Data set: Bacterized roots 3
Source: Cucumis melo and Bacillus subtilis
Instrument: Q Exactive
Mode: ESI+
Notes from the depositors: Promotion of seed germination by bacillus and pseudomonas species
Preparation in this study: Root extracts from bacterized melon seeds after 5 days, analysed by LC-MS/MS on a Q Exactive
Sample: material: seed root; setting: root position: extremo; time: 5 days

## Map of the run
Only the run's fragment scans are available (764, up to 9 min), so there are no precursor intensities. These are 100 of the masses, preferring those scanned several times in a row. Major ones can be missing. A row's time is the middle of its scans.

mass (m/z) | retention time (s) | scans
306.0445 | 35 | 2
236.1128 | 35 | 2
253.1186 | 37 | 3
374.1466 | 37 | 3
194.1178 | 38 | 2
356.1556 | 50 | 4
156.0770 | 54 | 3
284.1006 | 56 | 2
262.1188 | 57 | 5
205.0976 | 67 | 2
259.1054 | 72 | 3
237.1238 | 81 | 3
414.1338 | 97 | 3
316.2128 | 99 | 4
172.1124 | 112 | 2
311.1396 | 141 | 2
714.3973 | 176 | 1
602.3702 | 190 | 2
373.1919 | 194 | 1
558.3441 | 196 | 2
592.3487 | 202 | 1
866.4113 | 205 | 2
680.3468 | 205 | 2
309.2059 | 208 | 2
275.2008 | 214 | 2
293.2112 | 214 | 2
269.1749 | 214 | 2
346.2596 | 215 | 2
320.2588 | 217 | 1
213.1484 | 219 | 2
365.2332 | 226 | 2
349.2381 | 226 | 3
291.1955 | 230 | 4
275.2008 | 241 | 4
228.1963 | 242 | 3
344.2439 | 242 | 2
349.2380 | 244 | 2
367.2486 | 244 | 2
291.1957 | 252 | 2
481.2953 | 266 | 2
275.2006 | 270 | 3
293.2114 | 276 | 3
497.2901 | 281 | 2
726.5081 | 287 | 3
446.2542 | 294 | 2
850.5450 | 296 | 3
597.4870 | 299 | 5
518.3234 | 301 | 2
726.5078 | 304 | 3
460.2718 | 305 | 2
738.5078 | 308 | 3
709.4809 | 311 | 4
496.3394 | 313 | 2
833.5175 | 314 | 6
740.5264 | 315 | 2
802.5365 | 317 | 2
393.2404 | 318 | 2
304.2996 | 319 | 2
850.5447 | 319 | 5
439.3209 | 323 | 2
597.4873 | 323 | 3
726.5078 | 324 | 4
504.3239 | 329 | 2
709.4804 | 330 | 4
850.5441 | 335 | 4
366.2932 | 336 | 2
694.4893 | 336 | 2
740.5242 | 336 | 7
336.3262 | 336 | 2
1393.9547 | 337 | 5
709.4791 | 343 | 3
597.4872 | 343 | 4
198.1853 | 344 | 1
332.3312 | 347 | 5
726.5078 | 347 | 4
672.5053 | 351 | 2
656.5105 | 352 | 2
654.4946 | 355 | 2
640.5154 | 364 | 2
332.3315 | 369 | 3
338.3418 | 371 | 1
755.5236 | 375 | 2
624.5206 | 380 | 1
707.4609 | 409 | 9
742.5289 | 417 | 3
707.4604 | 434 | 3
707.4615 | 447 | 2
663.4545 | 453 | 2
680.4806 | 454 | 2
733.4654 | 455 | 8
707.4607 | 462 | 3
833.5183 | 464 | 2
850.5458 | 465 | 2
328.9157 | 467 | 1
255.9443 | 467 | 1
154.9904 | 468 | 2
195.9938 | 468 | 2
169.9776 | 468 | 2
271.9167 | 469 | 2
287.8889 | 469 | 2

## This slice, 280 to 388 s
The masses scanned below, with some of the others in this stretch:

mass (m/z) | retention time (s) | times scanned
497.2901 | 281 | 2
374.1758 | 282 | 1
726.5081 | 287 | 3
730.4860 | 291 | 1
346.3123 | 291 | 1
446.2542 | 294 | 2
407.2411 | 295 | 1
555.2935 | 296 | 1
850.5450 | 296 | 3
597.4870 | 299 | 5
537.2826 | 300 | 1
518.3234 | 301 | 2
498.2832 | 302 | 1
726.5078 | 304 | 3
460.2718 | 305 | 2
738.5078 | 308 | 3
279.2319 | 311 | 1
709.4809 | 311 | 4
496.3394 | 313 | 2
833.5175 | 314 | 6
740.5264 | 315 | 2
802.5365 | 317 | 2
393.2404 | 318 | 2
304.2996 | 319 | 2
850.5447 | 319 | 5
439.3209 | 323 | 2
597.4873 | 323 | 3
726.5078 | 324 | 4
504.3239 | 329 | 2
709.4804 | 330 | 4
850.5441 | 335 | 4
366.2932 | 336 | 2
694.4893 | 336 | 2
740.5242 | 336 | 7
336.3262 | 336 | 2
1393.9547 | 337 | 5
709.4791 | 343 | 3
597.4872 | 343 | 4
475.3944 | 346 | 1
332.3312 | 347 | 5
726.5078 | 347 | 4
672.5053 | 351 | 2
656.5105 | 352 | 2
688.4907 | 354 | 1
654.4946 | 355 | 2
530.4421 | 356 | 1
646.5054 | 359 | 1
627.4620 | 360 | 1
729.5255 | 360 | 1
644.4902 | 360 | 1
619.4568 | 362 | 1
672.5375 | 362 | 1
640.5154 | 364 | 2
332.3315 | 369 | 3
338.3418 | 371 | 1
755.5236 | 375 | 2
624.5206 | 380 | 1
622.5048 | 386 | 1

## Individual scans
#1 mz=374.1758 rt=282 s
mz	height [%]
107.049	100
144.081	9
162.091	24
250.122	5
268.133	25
Best ion formula, uncertain: C24H24NO3+. Estimated probability 0.64.
Peak assignments: 107.049 = C7H7O+ | 144.081 = C10H10N+ | 162.091 = C10H12NO+ | 250.122 = C17H16NO+ | 268.133 = C17H18NO2+

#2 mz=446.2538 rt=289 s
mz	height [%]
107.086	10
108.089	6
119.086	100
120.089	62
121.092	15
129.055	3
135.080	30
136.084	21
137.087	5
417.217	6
Ion C25H36NO6+, likely [M+NH4]+ of C25H32O6; structure open. A better scan would help confirm this. Estimated probability 0.84.
Peak assignments: 107.086 = C8H11+ | 119.086 = C9H11+ | 135.080 = C9H11O+
Structure candidates for C25H32O6 [M+NH4]+, most likely first: Cc1ccc(C2OC(C(O)CO)C3OC(c4ccc(C)c(C)c4)OC(C)C3O2)cc1C, p=12% | Cc1ccc(C2OC3COC(c4ccc(C(C)C)cc4)OC3C(C(O)CO)O2)cc1C, p=8% | Cc1ccc(C2OCC3OC(c4ccc(C(C)C)cc4)OC(C(O)CO)C3O2)cc1C, p=5% | not listed, p=75%

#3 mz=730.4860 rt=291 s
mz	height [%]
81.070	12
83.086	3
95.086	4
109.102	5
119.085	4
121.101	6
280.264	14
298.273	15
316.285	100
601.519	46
By mass alone: 81.070 C6H9+. Formula candidates: C40H69NNaO9+, score 0.19.

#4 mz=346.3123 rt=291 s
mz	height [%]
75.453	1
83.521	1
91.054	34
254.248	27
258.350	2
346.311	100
Ion C23H40NO+, likely [M]+ of C23H40NO; structure open. Estimated probability 0.89. Class: Benzene and substituted derivatives.
Peak assignments: 91.054 = C7H7+ | 254.248 = C16H32NO+ (C7H8 lost) | 346.311 = C23H40NO+ precursor
Structure candidates for C23H40NO [M]+, most likely first: CC(=O)CCCCCCCCCCCC[N+](C)(C)Cc1ccccc1, p=6% | CCCCCCCCCCCC(=O)CC[N+](C)(C)Cc1ccccc1 (in silico), p=4% | CCCCCCCCC(=O)CCCCC[N+](C)(C)Cc1ccccc1 (in silico), p=3% | not listed, p=87%

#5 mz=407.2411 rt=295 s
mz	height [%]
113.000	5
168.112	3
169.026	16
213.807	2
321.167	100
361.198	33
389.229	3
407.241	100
Best ion formula, uncertain: C21H36NaO6+. Estimated probability 0.77.
Peak assignments: 321.167 = C16H26NaO5+ (C5H10O lost) | 361.198 = C19H30NaO5+ (C2H6O lost) | 407.241 = C21H36NaO6+ precursor

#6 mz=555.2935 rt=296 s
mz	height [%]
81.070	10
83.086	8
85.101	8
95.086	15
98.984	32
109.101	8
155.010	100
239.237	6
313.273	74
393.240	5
Likely the lipid LPI 16:0 (C25H49O12P, [M+H-H2O]+). Estimated probability 0.83.
Peak assignments: 81.070 = C6H9+ | 83.086 = C6H11+ | 85.101 = C6H13+ | 95.086 = C7H11+ | 98.984 = H4O4P+ | 109.101 = C8H13+ | 155.010 = C3H8O5P+ | 239.237 = C16H31O+ | 313.273 = C19H37O3+ | 393.240 = C19H38O6P+

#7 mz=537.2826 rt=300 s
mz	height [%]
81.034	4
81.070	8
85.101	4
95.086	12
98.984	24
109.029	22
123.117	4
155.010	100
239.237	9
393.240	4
Appears at about the same time as scan 6, and together they fit one molecule, C25H49O12P, as [M+H-H2O]+ there and [M+H-2H2O]+ here. A weak lead: LPI 16:0, C25H49O12P, [M+H-2H2O]+. Another ion of the same compound would help confirm this. Estimated probability 0.52.
Peak assignments: 81.034 = C5H5O+ | 81.070 = C6H9+ | 95.086 = C7H11+ | 98.984 = H4O4P+ | 109.029 = C6H5O2+ | 155.010 = C3H8O5P+ | 239.237 = C16H31O+ | 393.240 = C19H38O6P+

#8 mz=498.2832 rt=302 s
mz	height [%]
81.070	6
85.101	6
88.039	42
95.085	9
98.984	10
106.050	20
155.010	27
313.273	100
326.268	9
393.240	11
A weak lead: LPS 16:0, C22H44NO9P, [M+H]+. Estimated probability 0.55.
Peak assignments: 81.070 = C6H9+ | 85.101 = C6H13+ | 88.039 = C3H6NO2+ | 95.085 = C7H11+ | 98.984 = H4O4P+ | 106.050 = C3H8NO3+ | 155.010 = C3H8O5P+ | 313.273 = C19H37O3+ | 326.268 = C19H36NO3+ | 393.240 = C19H38O6P+

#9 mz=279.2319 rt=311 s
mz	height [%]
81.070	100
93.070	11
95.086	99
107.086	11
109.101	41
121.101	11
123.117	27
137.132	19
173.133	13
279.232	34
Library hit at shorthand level: FA 18:3 | C18H30O2 | [M+H]+.
Peak assignments: 81.070 = C6H9+ | 93.070 = C7H9+ | 95.086 = C7H11+ | 107.086 = C8H11+ | 109.101 = C8H13+ | 123.117 = C9H15+ | 137.132 = C10H17+ | 279.232 = C18H31O2+ precursor

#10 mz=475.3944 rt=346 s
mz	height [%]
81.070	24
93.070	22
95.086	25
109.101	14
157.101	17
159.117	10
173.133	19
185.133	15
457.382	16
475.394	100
The ion is best explained as C34H51O+.
Peak assignments: 81.070 = C6H9+ | 93.070 = C7H9+ | 95.086 = C7H11+ | 109.101 = C8H13+ | 157.101 = C12H13+ | 159.117 = C12H15+ | 173.133 = C13H17+ | 185.133 = C14H17+ | 457.382 = C34H49+ (H2O lost) | 475.394 = C34H51O+ precursor

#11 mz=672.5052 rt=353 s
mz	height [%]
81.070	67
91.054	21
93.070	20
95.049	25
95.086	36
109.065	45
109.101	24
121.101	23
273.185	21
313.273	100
Ion C37H70NO9+, likely [M+NH4]+ of C37H66O9; structure open. Estimated probability 0.73.
Peak assignments: 81.070 = C6H9+ | 91.054 = C7H7+ | 93.070 = C7H9+ | 95.049 = C6H7O+ | 95.086 = C7H11+ | 109.065 = C7H9O+ | 109.101 = C8H13+ | 273.185 = C18H25O2+ | 313.273 = C19H37O3+

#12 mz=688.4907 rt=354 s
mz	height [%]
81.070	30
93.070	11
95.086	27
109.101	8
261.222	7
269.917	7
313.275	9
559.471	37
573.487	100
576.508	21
Best ion formula, uncertain: C37H71NO8P+. A better scan would help confirm this. Estimated probability 0.86.
Peak assignments: 81.070 = C6H9+ | 93.070 = C7H9+ | 95.086 = C7H11+ | 109.101 = C8H13+ | 261.222 = C18H29O+ | 313.275 = C19H37O3+ | 559.471 = C36H63O4+

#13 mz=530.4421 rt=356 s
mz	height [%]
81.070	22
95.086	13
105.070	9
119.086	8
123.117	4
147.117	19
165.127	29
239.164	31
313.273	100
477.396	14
Formula candidates: C30H60NO6+, score 0.89. Top candidate: [M+NH4]+ of C30H56O6. If C30H60NO6+: fragments: 477.396 C30H53O4+, 313.273 C19H37O3+, 239.164 C14H23O3+, 165.127 C11H17O+, 147.117 C11H15+, 123.117 C9H15+, 119.086 C9H11+, 105.070 C8H9+, 95.086 C7H11+, 81.070 C6H9+.

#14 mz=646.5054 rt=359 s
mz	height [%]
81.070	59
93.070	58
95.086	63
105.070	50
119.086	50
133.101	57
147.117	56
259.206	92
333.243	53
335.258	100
Best ion formula, uncertain: C39H68NO6+.
Peak assignments: 81.070 = C6H9+ | 93.070 = C7H9+ | 95.086 = C7H11+ | 105.070 = C8H9+ | 119.086 = C9H11+ | 147.117 = C11H15+ | 259.206 = C18H27O+ | 333.243 = C21H33O3+ | 335.258 = C21H35O3+

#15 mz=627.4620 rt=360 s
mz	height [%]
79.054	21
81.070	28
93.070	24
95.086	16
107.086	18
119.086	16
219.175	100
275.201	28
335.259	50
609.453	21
Best ion formula, uncertain: C39H63O6+. A better scan would help confirm this. Estimated probability 0.75.
Peak assignments: 79.054 = C6H7+ | 81.070 = C6H9+ | 93.070 = C7H9+ | 95.086 = C7H11+ | 107.086 = C8H11+ | 119.086 = C9H11+ | 219.175 = C15H23O+ | 275.201 = C18H27O2+ | 335.259 = C21H35O3+ | 609.453 = C39H61O5+ (H2O lost)

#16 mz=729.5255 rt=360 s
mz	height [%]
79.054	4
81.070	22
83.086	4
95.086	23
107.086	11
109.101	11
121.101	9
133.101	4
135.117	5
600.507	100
Best ion formula, uncertain: C40H75NO8P+. The selected precursor is its M+1 isotope peak.

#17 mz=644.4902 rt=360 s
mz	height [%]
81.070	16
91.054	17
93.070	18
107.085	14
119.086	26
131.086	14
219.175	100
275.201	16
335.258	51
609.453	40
Ion C39H66NO6+, likely [M+NH4]+ of C39H62O6; structure open. Estimated probability 0.80.
Peak assignments: 81.070 = C6H9+ | 91.054 = C7H7+ | 93.070 = C7H9+ | 107.085 = C8H11+ | 119.086 = C9H11+ | 131.086 = C10H11+ | 219.175 = C15H23O+ | 275.201 = C18H27O2+ | 335.258 = C21H35O3+ | 609.453 = C39H61O5+ (H2O + NH3 lost)
Structure candidates for C39H62O6 [M+NH4]+, most likely first: CCC=CCC=CCC=CCCCCCCCC(=O)OCC(CO)OC(=O)CCCCCCCC1C=CC(=O)C1CC=CCC (in silico), p=5% | CCC=CCC=CCC=CCCCCCCCC(=O)OC(CO)COC(=O)CCCCCCCC1C=CC(=O)C1CC=CCC (in silico), p=4% | CCC=CCC=CCC=CCCCCCCCC(=O)OCC(O)COC(=O)CCCCCCCC1C=CC(=O)C1CC=CCC (in silico), p=3% | not listed, p=88%

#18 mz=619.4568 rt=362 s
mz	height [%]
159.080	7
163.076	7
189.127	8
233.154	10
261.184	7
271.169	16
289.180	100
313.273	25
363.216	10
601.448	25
Best ion formula, uncertain: C37H63O7+.
Peak assignments: 159.080 = C11H11O+ | 163.076 = C10H11O2+ | 189.127 = C13H17O+ | 233.154 = C15H21O2+ | 261.184 = C17H25O2+ | 271.169 = C18H23O2+ | 289.180 = C18H25O3+ | 313.273 = C19H37O3+ | 363.216 = C21H31O5+ | 601.448 = C37H61O6+ (H2O lost)

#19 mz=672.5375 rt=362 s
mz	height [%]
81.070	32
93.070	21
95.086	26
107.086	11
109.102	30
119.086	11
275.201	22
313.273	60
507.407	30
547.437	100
Ion C38H74NO8+, likely [M+NH4]+ of C38H70O8; structure open. Estimated probability 0.70.
Peak assignments: 81.070 = C6H9+ | 93.070 = C7H9+ | 95.086 = C7H11+ | 107.086 = C8H11+ | 109.102 = C8H13+ | 119.086 = C9H11+ | 275.201 = C18H27O2+ | 313.273 = C19H37O3+

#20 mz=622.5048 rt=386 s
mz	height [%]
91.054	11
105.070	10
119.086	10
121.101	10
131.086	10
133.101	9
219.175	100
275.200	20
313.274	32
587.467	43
Best ion formula, uncertain: C37H68NO6+.
Peak assignments: 91.054 = C7H7+ | 105.070 = C8H9+ | 119.086 = C9H11+ | 131.086 = C10H11+ | 219.175 = C15H23O+ | 275.200 = C18H27O2+ | 313.274 = C19H37O3+ | 587.467 = C37H63O5+ (H2O + NH3 lost)

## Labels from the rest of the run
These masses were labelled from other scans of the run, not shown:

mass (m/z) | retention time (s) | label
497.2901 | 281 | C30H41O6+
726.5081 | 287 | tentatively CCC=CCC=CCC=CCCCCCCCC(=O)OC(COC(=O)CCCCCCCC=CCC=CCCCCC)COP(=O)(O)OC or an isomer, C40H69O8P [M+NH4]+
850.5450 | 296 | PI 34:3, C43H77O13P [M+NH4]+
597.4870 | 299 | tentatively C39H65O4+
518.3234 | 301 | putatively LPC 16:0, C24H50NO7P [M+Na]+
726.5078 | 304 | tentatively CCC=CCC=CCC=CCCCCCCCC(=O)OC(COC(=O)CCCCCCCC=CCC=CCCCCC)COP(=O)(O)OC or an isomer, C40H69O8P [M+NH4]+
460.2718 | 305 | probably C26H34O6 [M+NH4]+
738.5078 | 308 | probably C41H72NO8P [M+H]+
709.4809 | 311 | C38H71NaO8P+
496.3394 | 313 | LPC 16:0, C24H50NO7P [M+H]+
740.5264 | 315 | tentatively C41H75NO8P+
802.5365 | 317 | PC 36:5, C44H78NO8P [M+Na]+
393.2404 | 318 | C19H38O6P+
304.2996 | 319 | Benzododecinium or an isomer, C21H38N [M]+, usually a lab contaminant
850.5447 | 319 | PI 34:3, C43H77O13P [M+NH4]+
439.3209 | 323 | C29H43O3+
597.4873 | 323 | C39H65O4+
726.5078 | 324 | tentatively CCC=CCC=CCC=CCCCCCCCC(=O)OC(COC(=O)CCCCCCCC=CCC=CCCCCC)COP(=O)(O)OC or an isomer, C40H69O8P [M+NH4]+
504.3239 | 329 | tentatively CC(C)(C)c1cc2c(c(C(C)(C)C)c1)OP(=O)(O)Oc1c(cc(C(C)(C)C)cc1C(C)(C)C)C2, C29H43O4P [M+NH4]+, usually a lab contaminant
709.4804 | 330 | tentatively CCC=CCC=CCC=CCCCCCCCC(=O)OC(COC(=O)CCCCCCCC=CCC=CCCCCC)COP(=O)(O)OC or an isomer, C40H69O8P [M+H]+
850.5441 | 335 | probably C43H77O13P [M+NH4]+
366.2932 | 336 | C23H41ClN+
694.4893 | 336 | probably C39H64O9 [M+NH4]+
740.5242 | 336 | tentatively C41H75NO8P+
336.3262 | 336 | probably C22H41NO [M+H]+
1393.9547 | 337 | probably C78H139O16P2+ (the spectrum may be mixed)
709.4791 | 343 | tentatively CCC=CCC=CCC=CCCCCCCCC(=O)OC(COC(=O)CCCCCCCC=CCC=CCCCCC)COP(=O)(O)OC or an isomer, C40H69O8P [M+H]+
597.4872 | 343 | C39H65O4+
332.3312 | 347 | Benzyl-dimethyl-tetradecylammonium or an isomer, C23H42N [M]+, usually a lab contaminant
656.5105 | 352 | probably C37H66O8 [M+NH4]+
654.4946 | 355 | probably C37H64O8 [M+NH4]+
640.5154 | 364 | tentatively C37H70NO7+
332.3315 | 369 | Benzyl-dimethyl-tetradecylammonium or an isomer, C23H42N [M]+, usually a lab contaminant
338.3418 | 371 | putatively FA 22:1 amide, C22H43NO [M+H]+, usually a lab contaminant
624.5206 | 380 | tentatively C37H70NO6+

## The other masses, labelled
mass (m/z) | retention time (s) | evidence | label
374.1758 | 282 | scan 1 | tentatively C24H24NO3+
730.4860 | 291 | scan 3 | unassigned
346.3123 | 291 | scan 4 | probably C23H40NO [M]+
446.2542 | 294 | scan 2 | probably C25H32O6 [M+NH4]+
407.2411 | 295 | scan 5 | tentatively C21H36NaO6+
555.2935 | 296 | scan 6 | likely LPI 16:0, C25H49O12P [M+H-H2O]+
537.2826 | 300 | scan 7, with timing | probably [M+H-2H2O]+ of the molecule that gives 555.2935 (likely LPI 16:0)
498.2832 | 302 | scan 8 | tentatively LPS 16:0, C22H44NO9P [M+H]+
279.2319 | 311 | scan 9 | putatively FA 18:3, C18H30O2 [M+H]+
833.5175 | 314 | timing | probably [M+H]+ of the molecule that gives 850.5447 (PI 34:3)
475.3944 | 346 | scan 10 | C34H51O+
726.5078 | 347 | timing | probably [M+NH4]+ of the molecule that gives 709.4791 (C40H69O8P)
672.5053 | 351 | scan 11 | probably C37H66O9 [M+NH4]+
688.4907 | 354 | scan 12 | tentatively C37H71NO8P+
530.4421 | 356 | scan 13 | unassigned
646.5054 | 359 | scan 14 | tentatively C39H68NO6+
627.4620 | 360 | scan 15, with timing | probably [M+H]+ of the molecule that gives 644.4902 (C39H62O6)
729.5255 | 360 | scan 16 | perhaps an isotope peak of C40H75NO8P+
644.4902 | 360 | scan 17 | probably C39H62O6 [M+NH4]+
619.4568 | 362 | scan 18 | tentatively C37H63O7+
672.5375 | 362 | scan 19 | probably C38H70O8 [M+NH4]+
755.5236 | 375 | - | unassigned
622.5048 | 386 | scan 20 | tentatively C37H68NO6+

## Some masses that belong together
- At 296 s, 2 masses probably come from one molecule, likely LPI 16:0 (C25H49O12P): 555.2935 [M+H-H2O]+ and 537.2826 [M+H-2H2O]+.
- At 319 s, 2 masses probably come from one molecule, PI 34:3 (C43H77O13P): 850.5447 [M+NH4]+ and 833.5175 [M+H]+.
- At 343 s, 2 masses probably come from one molecule, tentatively CCC=CCC=CCC=CCCCCCCCC(=O)OC(COC(=O)CCCCCCCC=CCC=CCCCCC)COP(=O)(O)OC or an isomer (C40H69O8P): 709.4791 [M+H]+ and 726.5078 [M+NH4]+.
- At 360 s, 2 masses probably come from one molecule, C39H62O6: 644.4902 [M+NH4]+ and 627.4620 [M+H]+.